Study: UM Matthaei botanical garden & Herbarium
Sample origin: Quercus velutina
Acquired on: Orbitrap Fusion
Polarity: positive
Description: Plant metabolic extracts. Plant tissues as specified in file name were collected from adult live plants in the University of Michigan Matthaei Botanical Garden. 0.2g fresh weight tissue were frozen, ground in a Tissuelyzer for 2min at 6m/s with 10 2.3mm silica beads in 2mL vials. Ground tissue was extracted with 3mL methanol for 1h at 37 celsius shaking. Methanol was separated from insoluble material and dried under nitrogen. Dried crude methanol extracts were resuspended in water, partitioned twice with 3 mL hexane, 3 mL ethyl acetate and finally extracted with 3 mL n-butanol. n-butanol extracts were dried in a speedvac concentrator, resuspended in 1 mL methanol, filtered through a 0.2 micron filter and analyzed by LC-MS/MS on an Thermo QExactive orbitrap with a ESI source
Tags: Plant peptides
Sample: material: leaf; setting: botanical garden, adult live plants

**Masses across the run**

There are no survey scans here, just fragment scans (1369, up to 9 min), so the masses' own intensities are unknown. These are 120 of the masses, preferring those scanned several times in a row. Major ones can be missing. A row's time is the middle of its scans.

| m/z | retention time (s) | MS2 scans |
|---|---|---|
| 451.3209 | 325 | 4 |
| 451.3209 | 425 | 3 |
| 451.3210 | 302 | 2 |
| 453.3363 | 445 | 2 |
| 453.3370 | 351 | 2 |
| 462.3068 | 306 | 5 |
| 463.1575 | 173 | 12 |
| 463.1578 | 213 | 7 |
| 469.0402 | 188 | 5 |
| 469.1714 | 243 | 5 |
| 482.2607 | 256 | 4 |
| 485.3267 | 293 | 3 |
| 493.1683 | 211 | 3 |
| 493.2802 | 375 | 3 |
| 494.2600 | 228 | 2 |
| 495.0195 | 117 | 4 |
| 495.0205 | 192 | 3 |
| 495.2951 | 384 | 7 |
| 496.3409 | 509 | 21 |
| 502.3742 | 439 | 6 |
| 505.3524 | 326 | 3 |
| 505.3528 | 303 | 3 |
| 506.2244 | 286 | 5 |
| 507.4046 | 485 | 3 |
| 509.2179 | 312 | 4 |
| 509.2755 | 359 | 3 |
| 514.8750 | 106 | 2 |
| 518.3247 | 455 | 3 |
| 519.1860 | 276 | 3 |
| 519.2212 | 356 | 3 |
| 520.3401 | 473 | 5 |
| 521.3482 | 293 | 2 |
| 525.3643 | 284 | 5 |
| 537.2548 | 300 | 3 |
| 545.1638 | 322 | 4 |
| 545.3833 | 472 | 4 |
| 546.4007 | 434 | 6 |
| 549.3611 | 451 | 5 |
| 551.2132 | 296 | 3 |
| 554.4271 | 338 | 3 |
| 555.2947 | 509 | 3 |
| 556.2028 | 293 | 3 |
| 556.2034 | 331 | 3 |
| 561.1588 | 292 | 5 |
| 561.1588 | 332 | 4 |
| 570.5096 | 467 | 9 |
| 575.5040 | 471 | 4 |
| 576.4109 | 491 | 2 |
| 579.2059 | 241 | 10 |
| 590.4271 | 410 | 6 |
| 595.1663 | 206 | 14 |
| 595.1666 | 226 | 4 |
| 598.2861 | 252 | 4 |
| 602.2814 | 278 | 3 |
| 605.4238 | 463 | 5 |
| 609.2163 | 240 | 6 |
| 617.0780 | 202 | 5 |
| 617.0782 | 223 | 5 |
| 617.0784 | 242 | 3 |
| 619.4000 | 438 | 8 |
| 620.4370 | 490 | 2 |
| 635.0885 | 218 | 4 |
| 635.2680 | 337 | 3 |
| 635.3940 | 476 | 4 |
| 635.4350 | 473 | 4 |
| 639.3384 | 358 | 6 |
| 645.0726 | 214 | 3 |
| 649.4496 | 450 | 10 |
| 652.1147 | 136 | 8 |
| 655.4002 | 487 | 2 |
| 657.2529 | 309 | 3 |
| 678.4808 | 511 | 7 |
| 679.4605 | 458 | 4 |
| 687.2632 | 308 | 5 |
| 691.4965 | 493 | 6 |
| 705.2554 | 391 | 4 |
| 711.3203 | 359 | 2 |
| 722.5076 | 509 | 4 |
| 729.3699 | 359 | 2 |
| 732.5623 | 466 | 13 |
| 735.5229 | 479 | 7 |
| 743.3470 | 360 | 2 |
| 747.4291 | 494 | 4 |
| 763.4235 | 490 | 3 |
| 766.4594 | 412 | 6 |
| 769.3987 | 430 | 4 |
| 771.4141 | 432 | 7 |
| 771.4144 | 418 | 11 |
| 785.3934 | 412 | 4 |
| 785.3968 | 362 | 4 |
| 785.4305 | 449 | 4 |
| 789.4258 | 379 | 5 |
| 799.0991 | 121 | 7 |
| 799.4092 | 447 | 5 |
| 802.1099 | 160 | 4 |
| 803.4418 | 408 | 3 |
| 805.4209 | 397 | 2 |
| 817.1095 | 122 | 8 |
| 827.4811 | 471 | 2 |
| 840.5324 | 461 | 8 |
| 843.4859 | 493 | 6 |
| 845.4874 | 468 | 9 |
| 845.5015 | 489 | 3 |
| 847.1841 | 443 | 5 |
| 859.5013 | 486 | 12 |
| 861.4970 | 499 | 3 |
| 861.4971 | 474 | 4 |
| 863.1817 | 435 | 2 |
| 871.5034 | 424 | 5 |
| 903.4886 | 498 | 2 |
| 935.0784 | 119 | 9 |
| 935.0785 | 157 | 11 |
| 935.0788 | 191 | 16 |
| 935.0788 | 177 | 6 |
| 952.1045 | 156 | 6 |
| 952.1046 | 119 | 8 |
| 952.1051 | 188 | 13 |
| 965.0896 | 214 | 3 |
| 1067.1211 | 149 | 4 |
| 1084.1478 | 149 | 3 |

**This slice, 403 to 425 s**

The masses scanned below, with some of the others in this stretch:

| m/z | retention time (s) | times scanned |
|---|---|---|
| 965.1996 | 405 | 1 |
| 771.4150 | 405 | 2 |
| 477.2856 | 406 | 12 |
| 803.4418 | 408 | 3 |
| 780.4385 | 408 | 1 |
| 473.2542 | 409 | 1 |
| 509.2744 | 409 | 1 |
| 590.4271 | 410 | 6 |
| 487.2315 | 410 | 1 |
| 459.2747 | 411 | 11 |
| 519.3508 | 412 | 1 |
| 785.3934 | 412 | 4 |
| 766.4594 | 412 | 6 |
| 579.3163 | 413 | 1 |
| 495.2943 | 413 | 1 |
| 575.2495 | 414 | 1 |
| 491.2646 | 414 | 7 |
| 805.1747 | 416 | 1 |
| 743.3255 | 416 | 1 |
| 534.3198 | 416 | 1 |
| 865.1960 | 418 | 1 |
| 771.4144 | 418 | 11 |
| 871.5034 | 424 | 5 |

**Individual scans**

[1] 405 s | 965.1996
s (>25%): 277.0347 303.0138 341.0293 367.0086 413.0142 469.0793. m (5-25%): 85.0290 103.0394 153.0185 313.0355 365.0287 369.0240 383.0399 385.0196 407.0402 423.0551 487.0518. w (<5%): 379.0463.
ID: Low-mass fragments fit 103.0394 C4H7O3+, 85.0290 C4H5O2+. No formula scored well. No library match.

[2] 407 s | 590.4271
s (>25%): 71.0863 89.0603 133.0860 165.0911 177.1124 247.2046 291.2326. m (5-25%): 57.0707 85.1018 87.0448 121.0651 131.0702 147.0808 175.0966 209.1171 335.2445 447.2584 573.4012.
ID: [M+NH4]+ of C31H56O9; a weak lead is CCCCCCCCCc1ccc(OCCOCCOCCOCCOCCOCCOCCOCCO)cc1 or something close to it. Likely class: Phenol ethers.
Fragment ions: 573.4012: C31H57O9+ (NH3 lost) | 447.2584: C22H39O9+ (C9H21N lost) | 335.2445: C17H35O6+ | 291.2326: C19H31O2+ | 209.1171: C12H17O3+ | 175.0966: C8H15O4+ | 165.0911: C10H13O2+ | 147.0808: C10H11O+ | 131.0702: C6H11O3+ | 121.0651: C8H9O+ | 87.0448: C4H7O2+ | 85.1018: C6H13+ | 71.0863: C5H11+ | 57.0707: C4H9+
Chance of each structure for C31H56O9 [M+NH4]+: CCCCCCCCCc1ccc(OCCOCCOCCOCCOCCOCCOCCOCCO)cc1 42% | CCCCCCC(C)(C)c1ccc(OCCOCCOCCOCCOCCOCCOCCOCCO)cc1 7% | CCC(C)CCC(CC)c1ccc(OCCOCCOCCOCCOCCOCCOCCOCCO)cc1 3% | not listed 48%

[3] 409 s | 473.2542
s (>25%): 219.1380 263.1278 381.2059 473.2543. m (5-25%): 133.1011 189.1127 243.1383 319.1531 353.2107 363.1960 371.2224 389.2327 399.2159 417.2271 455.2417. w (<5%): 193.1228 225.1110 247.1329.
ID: Best ion formula, uncertain: C27H37O7+. Another ion of the same compound would help confirm this.
Fragment ions: 473.2543: C27H37O7+ (precursor) | 455.2417: C27H35O6+ (H2O lost) | 417.2271: C24H33O6+ (C3H4O lost) | 399.2159: C24H31O5+ (C3H6O2 lost) | 389.2327: C23H33O5+ (C4H4O2 lost) | 381.2059: C24H29O4+ (C3H8O3 lost) | 371.2224: C23H31O4+ (C4H6O3 lost) | 363.1960: C24H27O3+ | 353.2107: C23H29O3+ (C4H8O4 lost) | 319.1531: C18H23O5+ (C9H14O2 lost) | 263.1278: C15H19O4+ | 247.1329: C15H19O3+ | 243.1383: C16H19O2+ | 219.1380: C14H19O2+ | 193.1228: C12H17O2+ | 189.1127: C9H17O4+ | 133.1011: C10H13+

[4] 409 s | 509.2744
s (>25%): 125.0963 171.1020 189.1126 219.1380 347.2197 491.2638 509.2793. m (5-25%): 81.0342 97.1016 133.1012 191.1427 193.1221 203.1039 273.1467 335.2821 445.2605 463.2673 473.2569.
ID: Neutral losses: H2O to 491.2638, CH2O2 + H2O to 445.2605. Low-mass fragments fit 171.1020 C9H15O3+, 133.1012 C10H13+, 125.0963 C8H13O+, 97.1016 C7H13+, 81.0342 C5H5O+. Tentative formulas, best first: C28H37N4O5+, score 0.12. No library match.

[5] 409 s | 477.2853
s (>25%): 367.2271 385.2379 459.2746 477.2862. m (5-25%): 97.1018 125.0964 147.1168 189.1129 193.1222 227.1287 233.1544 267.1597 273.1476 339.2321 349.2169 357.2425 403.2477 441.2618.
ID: Composition C27H41O7+; not identified further.
Fragment ions: 477.2862: C27H41O7+ (precursor) | 459.2746: C27H39O6+ (H2O lost) | 403.2477: C24H35O5+ (C3H6O2 lost) | 385.2379: C24H33O4+ (C3H8O3 lost) | 367.2271: C24H31O3+ | 357.2425: C23H33O3+ (C4H8O4 lost) | 349.2169: C24H29O2+ | 339.2321: C23H31O2+ (C4H10O5 lost) | 273.1476: C17H21O3+ | 267.1597: C15H23O4+ | 233.1544: C15H21O2+ | 227.1287: C12H19O4+ | 193.1222: C12H17O2+ | 189.1129: C9H17O4+ | 147.1168: C11H15+ | 125.0964: C8H13O+ | 97.1018: C7H13+

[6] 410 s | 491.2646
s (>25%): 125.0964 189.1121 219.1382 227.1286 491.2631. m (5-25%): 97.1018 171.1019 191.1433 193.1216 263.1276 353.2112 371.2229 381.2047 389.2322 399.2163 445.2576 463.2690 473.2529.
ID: Best ion formula, uncertain: C27H39O8+.
Fragment ions: 491.2631: C27H39O8+ (precursor) | 473.2529: C27H37O7+ (H2O lost) | 463.2690: C26H39O7+ (CO lost) | 445.2576: C26H37O6+ (CH2O2 lost) | 399.2163: C24H31O5+ (C3H8O3 lost) | 389.2322: C23H33O5+ (C4H6O3 lost) | 381.2047: C24H29O4+ | 371.2229: C23H31O4+ (C4H8O4 lost) | 353.2112: C23H29O3+ (C4H10O5 lost) | 263.1276: C15H19O4+ | 227.1286: C12H19O4+ | 219.1382: C14H19O2+ | 191.1433: C13H19O+ | 189.1121: C9H17O4+ | 171.1019: C9H15O3+ | 125.0964: C8H13O+ | 97.1018: C7H13+

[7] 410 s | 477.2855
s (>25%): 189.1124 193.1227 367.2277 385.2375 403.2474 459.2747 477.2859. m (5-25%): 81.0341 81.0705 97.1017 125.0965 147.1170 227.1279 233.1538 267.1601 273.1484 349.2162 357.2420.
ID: Composition C27H41O7+; not identified further.
Fragment ions: 477.2859: C27H41O7+ (precursor) | 459.2747: C27H39O6+ (H2O lost) | 403.2474: C24H35O5+ (C3H6O2 lost) | 385.2375: C24H33O4+ (C3H8O3 lost) | 367.2277: C24H31O3+ | 357.2420: C23H33O3+ (C4H8O4 lost) | 349.2162: C24H29O2+ | 273.1484: C17H21O3+ | 267.1601: C15H23O4+ | 233.1538: C15H21O2+ | 227.1279: C12H19O4+ | 193.1227: C12H17O2+ | 189.1124: C9H17O4+ | 147.1170: C11H15+ | 125.0965: C8H13O+ | 97.1017: C7H13+ | 81.0705: C6H9+ | 81.0341: C5H5O+

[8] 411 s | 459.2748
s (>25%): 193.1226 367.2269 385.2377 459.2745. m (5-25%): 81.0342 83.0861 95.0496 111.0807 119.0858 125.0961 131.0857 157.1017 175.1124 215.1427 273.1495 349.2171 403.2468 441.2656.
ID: Composition C27H39O6+; not identified further.
Fragment ions: 459.2745: C27H39O6+ (precursor) | 441.2656: C27H37O5+ (H2O lost) | 403.2468: C24H35O5+ (C3H4O lost) | 385.2377: C24H33O4+ (C3H6O2 lost) | 367.2269: C24H31O3+ (C3H8O3 lost) | 349.2171: C24H29O2+ | 273.1495: C17H21O3+ (C10H18O3 lost) | 215.1427: C15H19O+ | 193.1226: C12H17O2+ | 175.1124: C12H15O+ | 157.1017: C12H13+ | 131.0857: C10H11+ | 125.0961: C8H13O+ | 119.0858: C9H11+ | 111.0807: C7H11O+ | 95.0496: C6H7O+ | 83.0861: C6H11+ | 81.0342: C5H5O+

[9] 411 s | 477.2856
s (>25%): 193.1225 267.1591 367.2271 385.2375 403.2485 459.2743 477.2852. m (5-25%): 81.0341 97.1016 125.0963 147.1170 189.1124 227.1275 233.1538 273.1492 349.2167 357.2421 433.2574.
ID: Composition C27H41O7+; not identified further.
Fragment ions: 477.2852: C27H41O7+ (precursor) | 459.2743: C27H39O6+ (H2O lost) | 433.2574: C25H37O6+ (C2H4O lost) | 403.2485: C24H35O5+ (C3H6O2 lost) | 385.2375: C24H33O4+ (C3H8O3 lost) | 367.2271: C24H31O3+ | 357.2421: C23H33O3+ (C4H8O4 lost) | 349.2167: C24H29O2+ | 273.1492: C17H21O3+ | 267.1591: C15H23O4+ | 233.1538: C15H21O2+ | 227.1275: C12H19O4+ | 193.1225: C12H17O2+ | 189.1124: C9H17O4+ | 147.1170: C11H15+ | 125.0963: C8H13O+ | 97.1016: C7H13+ | 81.0341: C5H5O+

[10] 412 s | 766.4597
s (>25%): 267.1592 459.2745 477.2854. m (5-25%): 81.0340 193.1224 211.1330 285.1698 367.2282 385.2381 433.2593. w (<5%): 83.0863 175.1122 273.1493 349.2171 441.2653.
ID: Ion C37H68NO15+, likely [M+NH4]+ of C37H64O15; structure open. Another ion of the same compound would help confirm this.
Fragment ions: 385.2381: C24H33O4+ | 367.2282: C24H31O3+ | 285.1698: C15H25O5+ | 267.1592: C15H23O4+ | 211.1330: C12H19O3+ | 193.1224: C12H17O2+ | 175.1122: C12H15O+ | 81.0340: C5H5O+

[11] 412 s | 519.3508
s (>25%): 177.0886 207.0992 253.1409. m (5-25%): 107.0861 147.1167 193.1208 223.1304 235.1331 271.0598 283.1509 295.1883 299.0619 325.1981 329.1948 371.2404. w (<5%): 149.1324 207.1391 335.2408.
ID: Low-mass fragments fit 147.1167 C11H15+, 107.0861 C8H11+. No formula scored well. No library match.

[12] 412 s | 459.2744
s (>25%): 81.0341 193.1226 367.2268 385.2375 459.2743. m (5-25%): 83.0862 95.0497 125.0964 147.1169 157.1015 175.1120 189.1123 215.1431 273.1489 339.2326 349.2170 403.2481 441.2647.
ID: Composition C27H39O6+; not identified further.
Fragment ions: 459.2743: C27H39O6+ (precursor) | 441.2647: C27H37O5+ (H2O lost) | 403.2481: C24H35O5+ (C3H4O lost) | 385.2375: C24H33O4+ (C3H6O2 lost) | 367.2268: C24H31O3+ (C3H8O3 lost) | 349.2170: C24H29O2+ | 339.2326: C23H31O2+ (C4H8O4 lost) | 273.1489: C17H21O3+ (C10H18O3 lost) | 215.1431: C15H19O+ | 193.1226: C12H17O2+ | 189.1123: C9H17O4+ | 175.1120: C12H15O+ | 157.1015: C12H13+ | 147.1169: C11H15+ | 125.0964: C8H13O+ | 95.0497: C6H7O+ | 83.0862: C6H11+ | 81.0341: C5H5O+

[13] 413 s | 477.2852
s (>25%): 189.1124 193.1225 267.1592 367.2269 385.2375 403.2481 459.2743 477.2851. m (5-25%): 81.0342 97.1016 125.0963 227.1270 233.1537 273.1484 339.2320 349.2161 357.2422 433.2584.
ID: Composition C27H41O7+; not identified further.
Fragment ions: 477.2851: C27H41O7+ (precursor) | 459.2743: C27H39O6+ (H2O lost) | 433.2584: C25H37O6+ (C2H4O lost) | 403.2481: C24H35O5+ (C3H6O2 lost) | 385.2375: C24H33O4+ (C3H8O3 lost) | 367.2269: C24H31O3+ | 357.2422: C23H33O3+ (C4H8O4 lost) | 349.2161: C24H29O2+ | 339.2320: C23H31O2+ (C4H10O5 lost) | 273.1484: C17H21O3+ | 267.1592: C15H23O4+ | 233.1537: C15H21O2+ | 227.1270: C12H19O4+ | 193.1225: C12H17O2+ | 189.1124: C9H17O4+ | 125.0963: C8H13O+ | 97.1016: C7H13+ | 81.0342: C5H5O+

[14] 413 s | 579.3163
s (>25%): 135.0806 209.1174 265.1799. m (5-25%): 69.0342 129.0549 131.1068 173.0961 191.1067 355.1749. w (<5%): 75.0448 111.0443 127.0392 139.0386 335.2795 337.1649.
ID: Tentative formulas, best first: C31H47O10+, score 0.80. If C31H47O10+: peaks explained: 355.1749 C18H27O7+, 337.1649 C18H25O6+, 265.1799 C16H25O3+, 209.1174 C12H17O3+, 191.1067 C12H15O2+, 173.0961 C12H13O+, 135.0806 C9H11O+, 131.1068 C7H15O2+, 129.0549 C6H9O3+, 111.0443 C6H7O2+, 75.0448 C3H7O2+, 69.0342 C4H5O+. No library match.

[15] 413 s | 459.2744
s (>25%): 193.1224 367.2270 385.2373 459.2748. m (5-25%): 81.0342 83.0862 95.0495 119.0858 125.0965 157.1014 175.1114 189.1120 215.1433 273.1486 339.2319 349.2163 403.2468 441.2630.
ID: Composition C27H39O6+; not identified further.
Fragment ions: 459.2748: C27H39O6+ (precursor) | 441.2630: C27H37O5+ (H2O lost) | 403.2468: C24H35O5+ (C3H4O lost) | 385.2373: C24H33O4+ (C3H6O2 lost) | 367.2270: C24H31O3+ (C3H8O3 lost) | 349.2163: C24H29O2+ | 339.2319: C23H31O2+ (C4H8O4 lost) | 273.1486: C17H21O3+ (C10H18O3 lost) | 215.1433: C15H19O+ | 193.1224: C12H17O2+ | 189.1120: C9H17O4+ | 175.1114: C12H15O+ | 157.1014: C12H13+ | 125.0965: C8H13O+ | 119.0858: C9H11+ | 95.0495: C6H7O+ | 83.0862: C6H11+ | 81.0342: C5H5O+

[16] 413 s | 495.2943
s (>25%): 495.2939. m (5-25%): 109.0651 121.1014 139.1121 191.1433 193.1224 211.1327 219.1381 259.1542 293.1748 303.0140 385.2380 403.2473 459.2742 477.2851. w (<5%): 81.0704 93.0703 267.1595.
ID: Composition C27H43O8+; not identified further.
Fragment ions: 495.2939: C27H43O8+ (precursor) | 477.2851: C27H41O7+ (H2O lost) | 459.2742: C27H39O6+ (2 H2O lost) | 403.2473: C24H35O5+ (C3H8O3 lost) | 385.2380: C24H33O4+ | 293.1748: C17H25O4+ | 267.1595: C15H23O4+ | 259.1542: C13H23O5+ | 219.1381: C14H19O2+ | 211.1327: C12H19O3+ | 193.1224: C12H17O2+ | 191.1433: C13H19O+ | 139.1121: C9H15O+ | 121.1014: C9H13+ | 109.0651: C7H9O+ | 93.0703: C7H9+ | 81.0704: C6H9+

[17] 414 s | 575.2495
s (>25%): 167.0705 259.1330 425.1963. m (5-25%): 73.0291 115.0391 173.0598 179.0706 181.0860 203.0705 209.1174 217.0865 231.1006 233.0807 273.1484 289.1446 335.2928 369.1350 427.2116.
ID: Low-mass fragments fit 115.0391 C5H7O3+, 73.0291 C3H5O2+. No formula scored well. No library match.

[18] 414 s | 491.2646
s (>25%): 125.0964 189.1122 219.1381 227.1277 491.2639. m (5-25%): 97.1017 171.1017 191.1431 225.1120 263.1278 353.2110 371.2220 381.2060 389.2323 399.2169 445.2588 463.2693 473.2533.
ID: Best ion formula, uncertain: C27H39O8+.
Fragment ions: 491.2639: C27H39O8+ (precursor) | 473.2533: C27H37O7+ (H2O lost) | 463.2693: C26H39O7+ (CO lost) | 445.2588: C26H37O6+ (CH2O2 lost) | 399.2169: C24H31O5+ (C3H8O3 lost) | 389.2323: C23H33O5+ (C4H6O3 lost) | 381.2060: C24H29O4+ | 371.2220: C23H31O4+ (C4H8O4 lost) | 353.2110: C23H29O3+ (C4H10O5 lost) | 263.1278: C15H19O4+ | 227.1277: C12H19O4+ | 225.1120: C12H17O4+ | 219.1381: C14H19O2+ | 191.1431: C13H19O+ | 189.1122: C9H17O4+ | 171.1017: C9H15O3+ | 125.0964: C8H13O+ | 97.1017: C7H13+

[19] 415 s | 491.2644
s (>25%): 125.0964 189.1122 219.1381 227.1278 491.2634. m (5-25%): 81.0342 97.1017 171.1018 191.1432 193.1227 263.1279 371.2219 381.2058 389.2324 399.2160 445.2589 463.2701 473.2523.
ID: Best ion formula, uncertain: C27H39O8+.
Fragment ions: 491.2634: C27H39O8+ (precursor) | 473.2523: C27H37O7+ (H2O lost) | 463.2701: C26H39O7+ (CO lost) | 445.2589: C26H37O6+ (CH2O2 lost) | 399.2160: C24H31O5+ (C3H8O3 lost) | 389.2324: C23H33O5+ (C4H6O3 lost) | 381.2058: C24H29O4+ | 371.2219: C23H31O4+ (C4H8O4 lost) | 263.1279: C15H19O4+ | 227.1278: C12H19O4+ | 219.1381: C14H19O2+ | 193.1227: C12H17O2+ | 191.1432: C13H19O+ | 189.1122: C9H17O4+ | 171.1018: C9H15O3+ | 125.0964: C8H13O+ | 97.1017: C7H13+ | 81.0342: C5H5O+

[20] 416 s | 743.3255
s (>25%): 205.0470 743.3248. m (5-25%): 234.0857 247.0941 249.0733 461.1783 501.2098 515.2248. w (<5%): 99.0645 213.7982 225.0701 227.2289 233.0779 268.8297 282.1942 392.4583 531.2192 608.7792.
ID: Tentative formulas, best first: C37H52NaO14+, score 0.41. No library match.

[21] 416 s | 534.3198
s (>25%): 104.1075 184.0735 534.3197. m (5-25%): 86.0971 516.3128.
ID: Probably PC 18:2, C26H48NO8P, as [M+H]+.
Fragment ions: 534.3197: C26H49NO8P+ (precursor) | 184.0735: C5H15NO4P+ | 104.1075: C5H14NO+ | 86.0971: C5H12N+

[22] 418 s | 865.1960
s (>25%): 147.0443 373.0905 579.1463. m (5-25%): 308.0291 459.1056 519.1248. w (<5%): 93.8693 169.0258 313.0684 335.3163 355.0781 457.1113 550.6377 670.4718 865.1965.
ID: Best ion formula, uncertain: C45H37O18+.
Fragment ions: 865.1965: C45H37O18+ (precursor) | 579.1463: C37H23O7+ | 519.1248: C35H19O5+ | 147.0443: C9H7O2+

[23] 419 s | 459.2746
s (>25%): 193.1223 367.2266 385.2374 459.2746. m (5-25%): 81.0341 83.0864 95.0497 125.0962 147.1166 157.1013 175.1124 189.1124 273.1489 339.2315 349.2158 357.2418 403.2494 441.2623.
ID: Composition C27H39O6+; not identified further.
Fragment ions: 459.2746: C27H39O6+ (precursor) | 441.2623: C27H37O5+ (H2O lost) | 403.2494: C24H35O5+ (C3H4O lost) | 385.2374: C24H33O4+ (C3H6O2 lost) | 367.2266: C24H31O3+ (C3H8O3 lost) | 357.2418: C23H33O3+ (C4H6O3 lost) | 349.2158: C24H29O2+ | 339.2315: C23H31O2+ (C4H8O4 lost) | 273.1489: C17H21O3+ (C10H18O3 lost) | 193.1223: C12H17O2+ | 189.1124: C9H17O4+ | 175.1124: C12H15O+ | 157.1013: C12H13+ | 147.1166: C11H15+ | 125.0962: C8H13O+ | 95.0497: C6H7O+ | 83.0864: C6H11+ | 81.0341: C5H5O+

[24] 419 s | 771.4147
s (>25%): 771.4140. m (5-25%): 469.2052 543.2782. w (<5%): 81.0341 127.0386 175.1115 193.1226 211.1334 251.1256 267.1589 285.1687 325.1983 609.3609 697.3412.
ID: Ion C37H64NaO15+, likely [M+Na]+ of C37H64O15; structure open.
Fragment ions: 771.4140: C37H64NaO15+ (precursor) | 697.3412: C33H54NaO14+ (C4H10O lost) | 469.2052: C21H34NaO10+ | 325.1983: C16H30NaO5+ | 267.1589: C15H23O4+ | 251.1256: C12H20NaO4+ | 193.1226: C12H17O2+

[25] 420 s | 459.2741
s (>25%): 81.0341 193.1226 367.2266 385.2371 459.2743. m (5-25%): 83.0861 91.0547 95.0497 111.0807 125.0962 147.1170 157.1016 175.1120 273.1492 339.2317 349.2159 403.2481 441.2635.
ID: Composition C27H39O6+; not identified further.
Fragment ions: 459.2743: C27H39O6+ (precursor) | 441.2635: C27H37O5+ (H2O lost) | 403.2481: C24H35O5+ (C3H4O lost) | 385.2371: C24H33O4+ (C3H6O2 lost) | 367.2266: C24H31O3+ (C3H8O3 lost) | 349.2159: C24H29O2+ | 339.2317: C23H31O2+ (C4H8O4 lost) | 273.1492: C17H21O3+ (C10H18O3 lost) | 193.1226: C12H17O2+ | 175.1120: C12H15O+ | 157.1016: C12H13+ | 147.1170: C11H15+ | 125.0962: C8H13O+ | 111.0807: C7H11O+ | 95.0497: C6H7O+ | 91.0547: C7H7+ | 83.0861: C6H11+ | 81.0341: C5H5O+

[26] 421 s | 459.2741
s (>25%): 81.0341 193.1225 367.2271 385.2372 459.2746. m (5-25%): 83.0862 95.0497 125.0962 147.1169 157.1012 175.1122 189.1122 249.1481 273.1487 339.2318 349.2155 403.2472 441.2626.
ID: Composition C27H39O6+; not identified further.
Fragment ions: 459.2746: C27H39O6+ (precursor) | 441.2626: C27H37O5+ (H2O lost) | 403.2472: C24H35O5+ (C3H4O lost) | 385.2372: C24H33O4+ (C3H6O2 lost) | 367.2271: C24H31O3+ (C3H8O3 lost) | 349.2155: C24H29O2+ | 339.2318: C23H31O2+ (C4H8O4 lost) | 273.1487: C17H21O3+ (C10H18O3 lost) | 249.1481: C15H21O3+ | 193.1225: C12H17O2+ | 189.1122: C9H17O4+ | 175.1122: C12H15O+ | 157.1012: C12H13+ | 147.1169: C11H15+ | 125.0962: C8H13O+ | 95.0497: C6H7O+ | 83.0862: C6H11+ | 81.0341: C5H5O+

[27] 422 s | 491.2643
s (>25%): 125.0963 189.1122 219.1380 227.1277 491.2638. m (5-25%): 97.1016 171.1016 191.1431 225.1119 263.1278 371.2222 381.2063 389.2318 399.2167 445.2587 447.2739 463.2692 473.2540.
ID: Best ion formula, uncertain: C27H39O8+.
Fragment ions: 491.2638: C27H39O8+ (precursor) | 473.2540: C27H37O7+ (H2O lost) | 463.2692: C26H39O7+ (CO lost) | 447.2739: C26H39O6+ (CO2 lost) | 445.2587: C26H37O6+ (CH2O2 lost) | 399.2167: C24H31O5+ (C3H8O3 lost) | 389.2318: C23H33O5+ (C4H6O3 lost) | 381.2063: C24H29O4+ | 371.2222: C23H31O4+ (C4H8O4 lost) | 263.1278: C15H19O4+ | 227.1277: C12H19O4+ | 225.1119: C12H17O4+ | 219.1380: C14H19O2+ | 191.1431: C13H19O+ | 189.1122: C9H17O4+ | 171.1016: C9H15O3+ | 125.0963: C8H13O+ | 97.1016: C7H13+

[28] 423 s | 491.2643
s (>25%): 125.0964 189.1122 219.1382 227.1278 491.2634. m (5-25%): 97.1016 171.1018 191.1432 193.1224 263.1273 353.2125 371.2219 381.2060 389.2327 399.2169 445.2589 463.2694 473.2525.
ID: Best ion formula, uncertain: C27H39O8+.
Fragment ions: 491.2634: C27H39O8+ (precursor) | 473.2525: C27H37O7+ (H2O lost) | 463.2694: C26H39O7+ (CO lost) | 445.2589: C26H37O6+ (CH2O2 lost) | 399.2169: C24H31O5+ (C3H8O3 lost) | 389.2327: C23H33O5+ (C4H6O3 lost) | 381.2060: C24H29O4+ | 371.2219: C23H31O4+ (C4H8O4 lost) | 353.2125: C23H29O3+ (C4H10O5 lost) | 263.1273: C15H19O4+ | 227.1278: C12H19O4+ | 219.1382: C14H19O2+ | 193.1224: C12H17O2+ | 191.1432: C13H19O+ | 189.1122: C9H17O4+ | 171.1018: C9H15O3+ | 125.0964: C8H13O+ | 97.1016: C7H13+

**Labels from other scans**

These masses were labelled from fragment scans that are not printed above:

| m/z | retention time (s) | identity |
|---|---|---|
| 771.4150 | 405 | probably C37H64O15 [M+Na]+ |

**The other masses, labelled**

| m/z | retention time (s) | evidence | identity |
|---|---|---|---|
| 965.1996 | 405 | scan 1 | unknown |
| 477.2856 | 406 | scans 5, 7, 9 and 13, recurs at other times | C27H41O7+ (perhaps background, or a peak's tail) |
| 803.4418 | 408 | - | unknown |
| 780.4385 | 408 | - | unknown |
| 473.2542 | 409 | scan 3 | tentatively C27H37O7+ |
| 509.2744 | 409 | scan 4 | unknown |
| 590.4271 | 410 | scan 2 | tentatively CCCCCCCCCc1ccc(OCCOCCOCCOCCOCCOCCOCCOCCO)cc1 or an isomer, C31H56O9 [M+NH4]+, usually a lab contaminant |
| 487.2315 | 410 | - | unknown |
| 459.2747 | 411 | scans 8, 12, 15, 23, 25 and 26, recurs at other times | C27H39O6+ (perhaps background, or a peak's tail) |
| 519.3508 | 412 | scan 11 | unknown |
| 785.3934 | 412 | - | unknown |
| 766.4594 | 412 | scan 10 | probably C37H64O15 [M+NH4]+ |
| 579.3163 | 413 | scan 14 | unknown |
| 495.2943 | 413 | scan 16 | C27H43O8+ |
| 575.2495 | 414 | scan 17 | unknown |
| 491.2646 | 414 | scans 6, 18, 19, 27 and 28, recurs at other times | tentatively C27H39O8+ (perhaps background, or a peak's tail) |
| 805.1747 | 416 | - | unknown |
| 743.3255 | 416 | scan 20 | unknown |
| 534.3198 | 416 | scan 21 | likely PC 18:2, C26H48NO8P [M+H]+ |
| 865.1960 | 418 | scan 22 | tentatively C45H37O18+ |
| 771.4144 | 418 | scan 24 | probably C37H64O15 [M+Na]+ |
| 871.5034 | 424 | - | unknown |